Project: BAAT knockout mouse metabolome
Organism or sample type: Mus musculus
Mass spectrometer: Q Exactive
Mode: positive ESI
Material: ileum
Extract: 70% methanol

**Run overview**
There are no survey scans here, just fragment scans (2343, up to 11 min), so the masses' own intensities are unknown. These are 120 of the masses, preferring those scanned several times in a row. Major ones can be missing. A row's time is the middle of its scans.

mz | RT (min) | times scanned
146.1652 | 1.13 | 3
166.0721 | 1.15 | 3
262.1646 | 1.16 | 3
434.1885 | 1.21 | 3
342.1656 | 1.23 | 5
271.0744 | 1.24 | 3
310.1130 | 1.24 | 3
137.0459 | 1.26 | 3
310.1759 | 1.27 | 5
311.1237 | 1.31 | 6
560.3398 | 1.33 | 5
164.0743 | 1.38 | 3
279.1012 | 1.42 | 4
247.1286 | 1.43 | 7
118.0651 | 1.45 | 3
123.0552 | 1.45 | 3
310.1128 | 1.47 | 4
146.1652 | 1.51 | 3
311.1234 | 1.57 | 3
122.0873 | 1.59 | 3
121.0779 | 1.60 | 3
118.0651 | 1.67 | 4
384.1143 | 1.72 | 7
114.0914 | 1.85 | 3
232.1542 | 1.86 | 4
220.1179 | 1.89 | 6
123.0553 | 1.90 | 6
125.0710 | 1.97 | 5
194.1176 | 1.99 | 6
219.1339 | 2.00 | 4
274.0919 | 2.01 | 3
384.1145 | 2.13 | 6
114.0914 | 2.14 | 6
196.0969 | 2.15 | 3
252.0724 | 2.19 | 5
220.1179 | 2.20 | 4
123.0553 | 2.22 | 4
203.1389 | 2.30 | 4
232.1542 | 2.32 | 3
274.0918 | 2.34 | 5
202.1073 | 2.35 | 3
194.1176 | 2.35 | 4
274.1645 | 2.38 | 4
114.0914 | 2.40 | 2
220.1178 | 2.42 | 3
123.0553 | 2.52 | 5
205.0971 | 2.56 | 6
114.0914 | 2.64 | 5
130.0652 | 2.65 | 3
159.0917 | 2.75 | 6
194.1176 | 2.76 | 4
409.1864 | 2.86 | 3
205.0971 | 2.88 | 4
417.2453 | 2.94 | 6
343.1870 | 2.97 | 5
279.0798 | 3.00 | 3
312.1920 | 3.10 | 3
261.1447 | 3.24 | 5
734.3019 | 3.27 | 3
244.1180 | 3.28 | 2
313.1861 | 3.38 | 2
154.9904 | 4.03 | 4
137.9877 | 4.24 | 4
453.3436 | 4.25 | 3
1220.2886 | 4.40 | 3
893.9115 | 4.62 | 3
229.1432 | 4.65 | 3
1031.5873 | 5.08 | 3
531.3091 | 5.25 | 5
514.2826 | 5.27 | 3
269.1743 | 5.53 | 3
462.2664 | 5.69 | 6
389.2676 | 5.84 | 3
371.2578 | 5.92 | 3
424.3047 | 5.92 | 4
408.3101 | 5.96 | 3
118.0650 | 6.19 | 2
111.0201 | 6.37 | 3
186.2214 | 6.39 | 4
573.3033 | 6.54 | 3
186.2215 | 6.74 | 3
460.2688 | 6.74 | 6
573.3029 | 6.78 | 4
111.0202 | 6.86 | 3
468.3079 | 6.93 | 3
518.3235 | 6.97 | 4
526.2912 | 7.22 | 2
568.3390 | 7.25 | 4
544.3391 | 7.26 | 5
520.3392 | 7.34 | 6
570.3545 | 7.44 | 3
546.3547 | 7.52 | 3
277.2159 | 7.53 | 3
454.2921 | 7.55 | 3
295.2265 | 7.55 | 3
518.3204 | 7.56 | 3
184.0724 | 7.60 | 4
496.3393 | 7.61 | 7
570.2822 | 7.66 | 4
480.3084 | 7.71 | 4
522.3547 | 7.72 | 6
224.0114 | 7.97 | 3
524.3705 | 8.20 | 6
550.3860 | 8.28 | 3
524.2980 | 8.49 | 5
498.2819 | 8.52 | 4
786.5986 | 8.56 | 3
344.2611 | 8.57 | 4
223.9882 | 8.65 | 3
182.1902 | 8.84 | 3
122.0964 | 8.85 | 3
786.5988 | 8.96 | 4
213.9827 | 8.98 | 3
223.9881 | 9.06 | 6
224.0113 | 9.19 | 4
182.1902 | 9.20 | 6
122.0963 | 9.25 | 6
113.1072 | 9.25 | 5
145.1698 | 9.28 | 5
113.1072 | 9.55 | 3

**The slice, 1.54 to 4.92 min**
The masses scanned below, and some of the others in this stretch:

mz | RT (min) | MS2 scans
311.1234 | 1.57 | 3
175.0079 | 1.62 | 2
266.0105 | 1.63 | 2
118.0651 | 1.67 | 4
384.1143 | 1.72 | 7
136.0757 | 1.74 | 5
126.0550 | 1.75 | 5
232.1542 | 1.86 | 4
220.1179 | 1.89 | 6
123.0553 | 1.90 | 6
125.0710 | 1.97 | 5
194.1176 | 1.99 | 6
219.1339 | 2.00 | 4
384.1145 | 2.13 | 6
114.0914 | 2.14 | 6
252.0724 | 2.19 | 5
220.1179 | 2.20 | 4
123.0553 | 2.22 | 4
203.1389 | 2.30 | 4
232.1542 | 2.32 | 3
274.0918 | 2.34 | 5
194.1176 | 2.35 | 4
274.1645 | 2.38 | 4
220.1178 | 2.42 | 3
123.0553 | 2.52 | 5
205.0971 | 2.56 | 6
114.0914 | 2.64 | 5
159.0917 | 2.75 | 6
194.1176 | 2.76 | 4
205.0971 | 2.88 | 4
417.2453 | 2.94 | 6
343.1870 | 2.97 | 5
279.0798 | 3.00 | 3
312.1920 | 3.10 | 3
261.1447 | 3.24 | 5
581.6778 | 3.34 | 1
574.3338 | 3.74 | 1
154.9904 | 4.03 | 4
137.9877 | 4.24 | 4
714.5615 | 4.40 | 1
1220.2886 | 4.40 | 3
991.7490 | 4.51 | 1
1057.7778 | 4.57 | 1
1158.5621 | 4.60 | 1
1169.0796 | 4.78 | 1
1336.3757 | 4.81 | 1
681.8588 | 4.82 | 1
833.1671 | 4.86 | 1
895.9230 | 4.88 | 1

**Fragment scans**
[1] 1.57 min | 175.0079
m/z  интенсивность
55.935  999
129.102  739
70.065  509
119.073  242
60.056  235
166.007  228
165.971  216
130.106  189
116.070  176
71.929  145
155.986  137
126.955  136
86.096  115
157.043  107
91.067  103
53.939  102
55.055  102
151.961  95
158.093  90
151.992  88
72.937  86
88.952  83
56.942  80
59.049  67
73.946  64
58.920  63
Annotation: Probably not a sample metabolite as such: iron adduct ion, FeC8H9N+. (p = 0.96)

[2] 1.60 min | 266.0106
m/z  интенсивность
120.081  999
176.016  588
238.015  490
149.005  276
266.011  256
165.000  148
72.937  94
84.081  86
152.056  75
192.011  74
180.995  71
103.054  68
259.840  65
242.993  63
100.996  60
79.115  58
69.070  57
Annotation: Probably not a sample metabolite as such: iron adduct ion, FeC10H12NO4+. (p = 0.74)

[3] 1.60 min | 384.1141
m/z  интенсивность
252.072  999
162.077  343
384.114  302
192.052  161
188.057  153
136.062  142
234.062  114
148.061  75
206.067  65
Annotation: Putatively S-N6-succinyladenosine (C14H17N5O8, [M+H]+): O=C(O)CC(Nc1ncnc2c1ncn2C1OC(CO)C(O)C1O)C(=O)O. Belongs to Nucleosides, nucleotides, and analogues > Purine nucleosides.
Annotated peaks:
  136.062: C5H6N5+ protonated adenine
  148.061: C6H6N5+
  162.077: C7H8N5+
  188.057: C8H6N5O+
  192.052: C7H6N5O2+
  206.067: C8H8N5O2+
  234.062: C9H8N5O3+
  252.072: C9H10N5O4+ from *n1cnc2c(NC(CC(=O)O)C(=O)O)ncnc21
  384.114: C14H18N5O8+ precursor

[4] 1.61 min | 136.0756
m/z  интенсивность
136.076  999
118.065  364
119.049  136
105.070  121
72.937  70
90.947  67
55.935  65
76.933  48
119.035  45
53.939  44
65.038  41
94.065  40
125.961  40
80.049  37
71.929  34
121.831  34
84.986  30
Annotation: The ion is C8H10NO+. (p = 1.00).
Annotated peaks:
  65.038: C5H5+ loss of C3H5NO
  80.049: C5H6N+ loss of C3H4O
  94.065: C6H8N+ loss of C2H2O
  118.065: C8H8N+ loss of H2O
  119.049: C8H7O+ loss of NH3
  136.076: C8H10NO+ precursor

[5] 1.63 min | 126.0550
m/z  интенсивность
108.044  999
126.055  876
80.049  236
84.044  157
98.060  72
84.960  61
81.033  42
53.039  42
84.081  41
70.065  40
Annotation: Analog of 3-Hydroxy-2-pyridone (O=C1CCC=NC1=O); mass difference +14.0157, +CH2. Formula C6H7NO2, [M+H]+. Most simply one more CH2 (methylated form or homolog), position undetermined. The formula is firmer than the structure.
Annotated peaks:
  80.049: C5H6N+ loss of CH2O2
  81.033: C5H5O+ loss of CH3NO
  84.044: C4H6NO+ loss of C2H2O
  98.060: C5H8NO+ loss of CO
  108.044: C6H6NO+ loss of H2O
  126.055: C6H8NO2+ precursor

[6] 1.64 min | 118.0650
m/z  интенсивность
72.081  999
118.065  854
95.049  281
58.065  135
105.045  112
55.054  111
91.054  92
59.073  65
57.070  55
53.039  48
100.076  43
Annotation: Best ion formula, uncertain: C8H8N+.

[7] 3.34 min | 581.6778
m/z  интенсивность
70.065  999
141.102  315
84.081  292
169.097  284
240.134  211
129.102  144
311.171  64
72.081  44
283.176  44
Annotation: Low-mass fragments fit 169.097 C8H13N2O2+, 141.102 C7H13N2O+, 129.102 C6H13N2O+, 84.081 C5H10N+, 70.065 C4H8N+. Possible markers: 84.081 (lysine or pipecolate immonium), 70.065 (proline immonium). Formula: undetermined. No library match.

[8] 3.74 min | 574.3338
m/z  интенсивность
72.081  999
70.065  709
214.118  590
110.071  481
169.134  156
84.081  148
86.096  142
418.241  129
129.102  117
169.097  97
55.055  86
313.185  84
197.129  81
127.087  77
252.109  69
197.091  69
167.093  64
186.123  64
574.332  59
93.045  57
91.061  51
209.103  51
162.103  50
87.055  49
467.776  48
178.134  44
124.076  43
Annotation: Low-mass fragments fit 169.134 C9H17N2O+, 169.097 C8H13N2O2+, 167.093 C7H11N4O+, 129.102 C6H13N2O+, 127.087 C6H11N2O+, 110.071 C5H8N3+, 93.045 C5H5N2+, 86.096 C5H12N+, 84.081 C5H10N+, 72.081 C4H10N+, 70.065 C4H8N+, 55.055 C4H7+. Possible markers: 110.071 (histidine immonium), 70.065 (proline immonium). Formula: undetermined. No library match.

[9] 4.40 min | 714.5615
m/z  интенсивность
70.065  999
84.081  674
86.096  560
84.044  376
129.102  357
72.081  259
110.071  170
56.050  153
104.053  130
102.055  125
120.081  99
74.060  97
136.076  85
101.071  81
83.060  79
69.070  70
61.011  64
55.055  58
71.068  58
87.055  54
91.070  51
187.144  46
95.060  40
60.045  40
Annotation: Low-mass fragments fit 136.076 C8H10NO+, 129.102 C6H13N2O+, 120.081 C8H10N+, 110.071 C5H8N3+, 102.055 C4H8NO2+, 101.071 C4H9N2O+, 87.055 C3H7N2O+, 86.096 C5H12N+, 84.081 C5H10N+, 84.044 C4H6NO+, 83.060 C4H7N2+, 74.060 C3H8NO+, 72.081 C4H10N+, 70.065 C4H8N+, 69.070 C5H9+, 56.050 C3H6N+, 55.055 C4H7+. Possible markers: 110.071 (histidine immonium), 86.096 (leucine or isoleucine immonium), 84.081 (lysine or pipecolate immonium). Ranked ion formulas (unconfirmed): C39H76N3O8+ 0.15. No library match.

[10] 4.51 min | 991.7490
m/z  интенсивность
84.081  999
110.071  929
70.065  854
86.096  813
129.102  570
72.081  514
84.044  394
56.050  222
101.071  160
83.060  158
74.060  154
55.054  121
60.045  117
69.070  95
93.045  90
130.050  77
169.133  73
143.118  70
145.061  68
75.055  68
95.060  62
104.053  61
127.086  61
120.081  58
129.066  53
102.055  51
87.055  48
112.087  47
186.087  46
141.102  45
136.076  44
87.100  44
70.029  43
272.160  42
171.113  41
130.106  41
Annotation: Low-mass fragments fit 169.133 C9H17N2O+, 145.061 C5H9N2O3+, 143.118 C7H15N2O+, 130.050 C5H8NO3+, 129.102 C6H13N2O+, 129.066 C5H9N2O2+, 127.086 C6H11N2O+, 120.081 C8H10N+, 110.071 C5H8N3+, 102.055 C4H8NO2+, 101.071 C4H9N2O+, 95.060 C5H7N2+, 93.045 C5H5N2+, 86.096 C5H12N+, 84.081 C5H10N+, 84.044 C4H6NO+, 83.060 C4H7N2+, 75.055 C2H7N2O+, 74.060 C3H8NO+, 72.081 C4H10N+, 70.065 C4H8N+, 69.070 C5H9+, 60.045 C2H6NO+, 56.050 C3H6N+, 55.054 C4H7+. Possible markers: 110.071 (histidine immonium), 86.096 (leucine or isoleucine immonium), 84.081 (lysine or pipecolate immonium). Formula: undetermined. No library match.

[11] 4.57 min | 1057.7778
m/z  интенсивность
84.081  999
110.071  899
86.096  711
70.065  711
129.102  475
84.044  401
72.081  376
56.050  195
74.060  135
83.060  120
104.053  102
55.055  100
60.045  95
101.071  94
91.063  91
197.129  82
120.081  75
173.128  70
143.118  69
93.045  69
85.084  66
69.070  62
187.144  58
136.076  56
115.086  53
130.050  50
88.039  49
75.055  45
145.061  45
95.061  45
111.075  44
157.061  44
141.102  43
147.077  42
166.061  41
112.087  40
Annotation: Low-mass fragments fit 173.128 C8H17N2O2+, 143.118 C7H15N2O+, 136.076 C8H10NO+, 130.050 C5H8NO3+, 129.102 C6H13N2O+, 120.081 C8H10N+, 115.086 C5H11N2O+, 110.071 C5H8N3+, 101.071 C4H9N2O+, 93.045 C5H5N2+, 86.096 C5H12N+, 84.081 C5H10N+, 84.044 C4H6NO+, 83.060 C4H7N2+, 74.060 C3H8NO+, 72.081 C4H10N+, 70.065 C4H8N+, 69.070 C5H9+, 60.045 C2H6NO+, 56.050 C3H6N+, 55.055 C4H7+. Possible markers: 110.071 (histidine immonium), 86.096 (leucine or isoleucine immonium), 84.081 (lysine or pipecolate immonium). Formula: undetermined. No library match.

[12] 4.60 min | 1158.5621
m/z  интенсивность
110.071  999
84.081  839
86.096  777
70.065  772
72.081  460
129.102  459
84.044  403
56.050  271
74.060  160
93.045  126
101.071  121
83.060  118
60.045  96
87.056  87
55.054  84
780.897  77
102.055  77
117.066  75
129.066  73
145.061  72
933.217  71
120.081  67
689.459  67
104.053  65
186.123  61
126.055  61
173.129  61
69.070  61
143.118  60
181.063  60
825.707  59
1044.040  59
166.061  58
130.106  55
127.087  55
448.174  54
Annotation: Low-mass fragments fit 173.129 C8H17N2O2+, 145.061 C5H9N2O3+, 143.118 C7H15N2O+, 129.102 C6H13N2O+, 129.066 C5H9N2O2+, 127.087 C6H11N2O+, 126.055 C6H8NO2+, 120.081 C8H10N+, 117.066 C4H9N2O2+, 110.071 C5H8N3+, 102.055 C4H8NO2+, 101.071 C4H9N2O+, 93.045 C5H5N2+, 87.056 C3H7N2O+, 86.096 C5H12N+, 84.081 C5H10N+, 84.044 C4H6NO+, 83.060 C4H7N2+, 74.060 C3H8NO+, 72.081 C4H10N+, 70.065 C4H8N+, 69.070 C5H9+, 60.045 C2H6NO+, 56.050 C3H6N+, 55.054 C4H7+. Possible markers: 110.071 (histidine immonium), 86.096 (leucine or isoleucine immonium), 84.081 (lysine or pipecolate immonium). Formula: undetermined. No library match.

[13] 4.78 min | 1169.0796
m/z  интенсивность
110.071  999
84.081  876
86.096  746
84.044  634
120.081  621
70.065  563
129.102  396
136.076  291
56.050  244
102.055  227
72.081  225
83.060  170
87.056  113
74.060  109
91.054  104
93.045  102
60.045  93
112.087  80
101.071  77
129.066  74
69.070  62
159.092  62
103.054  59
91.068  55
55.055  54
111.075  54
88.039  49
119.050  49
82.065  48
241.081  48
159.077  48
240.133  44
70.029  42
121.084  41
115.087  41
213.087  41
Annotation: Low-mass fragments fit 159.092 C10H11N2+, 136.076 C8H10NO+, 129.102 C6H13N2O+, 129.066 C5H9N2O2+, 120.081 C8H10N+, 112.087 C5H10N3+, 110.071 C5H8N3+, 103.054 C8H7+, 102.055 C4H8NO2+, 101.071 C4H9N2O+, 93.045 C5H5N2+, 91.054 C7H7+, 87.056 C3H7N2O+, 86.096 C5H12N+, 84.081 C5H10N+, 84.044 C4H6NO+, 83.060 C4H7N2+, 74.060 C3H8NO+, 72.081 C4H10N+, 70.065 C4H8N+, 69.070 C5H9+, 60.045 C2H6NO+, 56.050 C3H6N+, 55.055 C4H7+. Possible markers: 136.076 (tyrosine immonium), 120.081 (phenylalanine immonium), 110.071 (histidine immonium). Formula: undetermined. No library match.

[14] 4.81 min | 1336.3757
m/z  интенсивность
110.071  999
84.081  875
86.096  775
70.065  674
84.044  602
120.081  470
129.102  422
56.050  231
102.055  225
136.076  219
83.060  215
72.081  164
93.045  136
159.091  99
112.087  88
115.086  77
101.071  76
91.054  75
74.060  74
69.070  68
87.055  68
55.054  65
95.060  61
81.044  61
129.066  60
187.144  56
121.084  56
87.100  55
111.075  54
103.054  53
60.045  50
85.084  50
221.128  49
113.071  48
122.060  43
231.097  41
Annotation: Low-mass fragments fit 159.091 C10H11N2+, 136.076 C8H10NO+, 129.102 C6H13N2O+, 129.066 C5H9N2O2+, 120.081 C8H10N+, 115.086 C5H11N2O+, 112.087 C5H10N3+, 110.071 C5H8N3+, 103.054 C8H7+, 102.055 C4H8NO2+, 101.071 C4H9N2O+, 95.060 C5H7N2+, 93.045 C5H5N2+, 91.054 C7H7+, 87.055 C3H7N2O+, 86.096 C5H12N+, 84.081 C5H10N+, 84.044 C4H6NO+, 83.060 C4H7N2+, 81.044 C4H5N2+, 74.060 C3H8NO+, 72.081 C4H10N+, 70.065 C4H8N+, 69.070 C5H9+, 60.045 C2H6NO+, 56.050 C3H6N+, 55.054 C4H7+. Possible markers: 136.076 (tyrosine immonium), 120.081 (phenylalanine immonium), 110.071 (histidine immonium). Formula: undetermined. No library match.

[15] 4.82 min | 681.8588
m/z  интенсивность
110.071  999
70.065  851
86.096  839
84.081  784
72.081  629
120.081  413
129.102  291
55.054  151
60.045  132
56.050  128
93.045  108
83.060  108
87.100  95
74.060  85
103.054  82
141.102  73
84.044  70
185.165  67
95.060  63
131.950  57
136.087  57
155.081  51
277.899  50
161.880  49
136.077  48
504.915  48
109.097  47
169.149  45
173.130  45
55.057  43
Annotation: Low-mass fragments fit 155.081 C7H11N2O2+, 141.102 C7H13N2O+, 129.102 C6H13N2O+, 120.081 C8H10N+, 110.071 C5H8N3+, 103.054 C8H7+, 95.060 C5H7N2+, 93.045 C5H5N2+, 86.096 C5H12N+, 84.081 C5H10N+, 84.044 C4H6NO+, 83.060 C4H7N2+, 74.060 C3H8NO+, 72.081 C4H10N+, 70.065 C4H8N+, 60.045 C2H6NO+, 56.050 C3H6N+, 55.054 C4H7+. Possible markers: 120.081 (phenylalanine immonium), 110.071 (histidine immonium), 86.096 (leucine or isoleucine immonium). Formula: undetermined. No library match.

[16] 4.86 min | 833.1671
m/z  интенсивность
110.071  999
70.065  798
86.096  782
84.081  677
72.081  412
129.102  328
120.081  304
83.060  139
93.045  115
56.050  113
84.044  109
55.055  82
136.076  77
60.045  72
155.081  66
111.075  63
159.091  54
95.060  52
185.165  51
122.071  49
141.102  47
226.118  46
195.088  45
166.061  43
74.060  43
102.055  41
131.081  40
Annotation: Low-mass fragments fit 159.091 C10H11N2+, 155.081 C7H11N2O2+, 136.076 C8H10NO+, 129.102 C6H13N2O+, 120.081 C8H10N+, 110.071 C5H8N3+, 95.060 C5H7N2+, 93.045 C5H5N2+, 86.096 C5H12N+, 84.081 C5H10N+, 84.044 C4H6NO+, 83.060 C4H7N2+, 72.081 C4H10N+, 70.065 C4H8N+, 60.045 C2H6NO+, 56.050 C3H6N+, 55.055 C4H7+. Possible markers: 120.081 (phenylalanine immonium), 110.071 (histidine immonium), 86.096 (leucine or isoleucine immonium). Formula: undetermined. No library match.

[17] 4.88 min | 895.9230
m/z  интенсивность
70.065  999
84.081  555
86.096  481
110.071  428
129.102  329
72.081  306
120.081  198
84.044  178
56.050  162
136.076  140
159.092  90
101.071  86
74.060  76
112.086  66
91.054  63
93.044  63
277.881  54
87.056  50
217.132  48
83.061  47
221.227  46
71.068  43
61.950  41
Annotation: Low-mass fragments fit 159.092 C10H11N2+, 136.076 C8H10NO+, 129.102 C6H13N2O+, 120.081 C8H10N+, 110.071 C5H8N3+, 101.071 C4H9N2O+, 93.044 C5H5N2+, 91.054 C7H7+, 87.056 C3H7N2O+, 86.096 C5H12N+, 84.081 C5H10N+, 84.044 C4H6NO+, 74.060 C3H8NO+, 72.081 C4H10N+, 70.065 C4H8N+, 56.050 C3H6N+. Possible markers: 120.081 (phenylalanine immonium), 110.071 (histidine immonium), 86.096 (leucine or isoleucine immonium). Formula: undetermined. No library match.

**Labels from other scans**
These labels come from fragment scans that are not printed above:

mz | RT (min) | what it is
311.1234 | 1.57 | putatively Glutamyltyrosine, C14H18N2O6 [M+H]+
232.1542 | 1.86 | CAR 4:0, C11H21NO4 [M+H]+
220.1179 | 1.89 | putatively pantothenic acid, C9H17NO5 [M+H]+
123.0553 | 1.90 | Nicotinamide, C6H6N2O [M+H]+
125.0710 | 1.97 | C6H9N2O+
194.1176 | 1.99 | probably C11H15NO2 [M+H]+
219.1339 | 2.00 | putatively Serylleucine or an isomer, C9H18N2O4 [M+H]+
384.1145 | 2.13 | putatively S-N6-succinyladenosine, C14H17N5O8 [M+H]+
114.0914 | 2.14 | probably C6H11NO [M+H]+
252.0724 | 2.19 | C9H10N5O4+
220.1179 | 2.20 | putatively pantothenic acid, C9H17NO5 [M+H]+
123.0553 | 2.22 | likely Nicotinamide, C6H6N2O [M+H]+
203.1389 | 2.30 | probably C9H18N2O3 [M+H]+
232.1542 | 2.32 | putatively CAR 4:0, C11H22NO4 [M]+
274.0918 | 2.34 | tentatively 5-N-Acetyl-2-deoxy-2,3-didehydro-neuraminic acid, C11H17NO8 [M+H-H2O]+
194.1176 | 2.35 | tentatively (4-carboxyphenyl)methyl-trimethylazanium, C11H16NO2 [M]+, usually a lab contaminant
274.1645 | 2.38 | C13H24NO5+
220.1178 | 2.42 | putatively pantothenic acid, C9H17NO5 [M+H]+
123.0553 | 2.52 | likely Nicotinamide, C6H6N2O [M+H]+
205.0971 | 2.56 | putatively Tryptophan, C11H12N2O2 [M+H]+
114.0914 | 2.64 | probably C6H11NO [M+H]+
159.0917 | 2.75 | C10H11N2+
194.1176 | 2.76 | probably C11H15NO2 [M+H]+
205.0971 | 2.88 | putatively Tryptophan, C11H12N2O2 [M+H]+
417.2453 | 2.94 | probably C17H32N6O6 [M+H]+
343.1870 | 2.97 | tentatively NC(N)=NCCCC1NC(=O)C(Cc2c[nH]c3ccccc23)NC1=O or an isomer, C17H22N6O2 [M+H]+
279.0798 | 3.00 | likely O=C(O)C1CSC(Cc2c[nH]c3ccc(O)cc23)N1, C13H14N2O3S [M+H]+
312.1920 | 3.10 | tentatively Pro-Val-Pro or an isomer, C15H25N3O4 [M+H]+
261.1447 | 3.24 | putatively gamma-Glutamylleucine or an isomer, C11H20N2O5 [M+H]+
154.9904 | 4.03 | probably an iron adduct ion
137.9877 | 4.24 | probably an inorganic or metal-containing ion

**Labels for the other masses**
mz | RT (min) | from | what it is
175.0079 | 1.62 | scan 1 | probably an iron adduct ion
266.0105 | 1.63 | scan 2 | probably an iron adduct ion
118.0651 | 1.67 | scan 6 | tentatively C8H8N+
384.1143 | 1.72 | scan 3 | putatively S-N6-succinyladenosine, C14H17N5O8 [M+H]+
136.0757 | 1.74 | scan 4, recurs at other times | C8H10NO+ (perhaps background, or a peak's tail)
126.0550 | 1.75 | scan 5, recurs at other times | probably C6H7NO2 [M+H]+ (perhaps background, or a peak's tail)
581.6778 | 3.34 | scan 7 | unlabelled
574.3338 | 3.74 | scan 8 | unlabelled
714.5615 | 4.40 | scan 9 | unlabelled
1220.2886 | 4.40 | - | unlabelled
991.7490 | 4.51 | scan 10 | unlabelled
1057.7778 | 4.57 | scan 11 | unlabelled
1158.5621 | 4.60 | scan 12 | unlabelled
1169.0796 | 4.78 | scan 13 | unlabelled
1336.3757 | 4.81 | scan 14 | unlabelled
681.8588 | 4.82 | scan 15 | unlabelled
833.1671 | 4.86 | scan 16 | unlabelled
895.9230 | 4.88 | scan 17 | unlabelled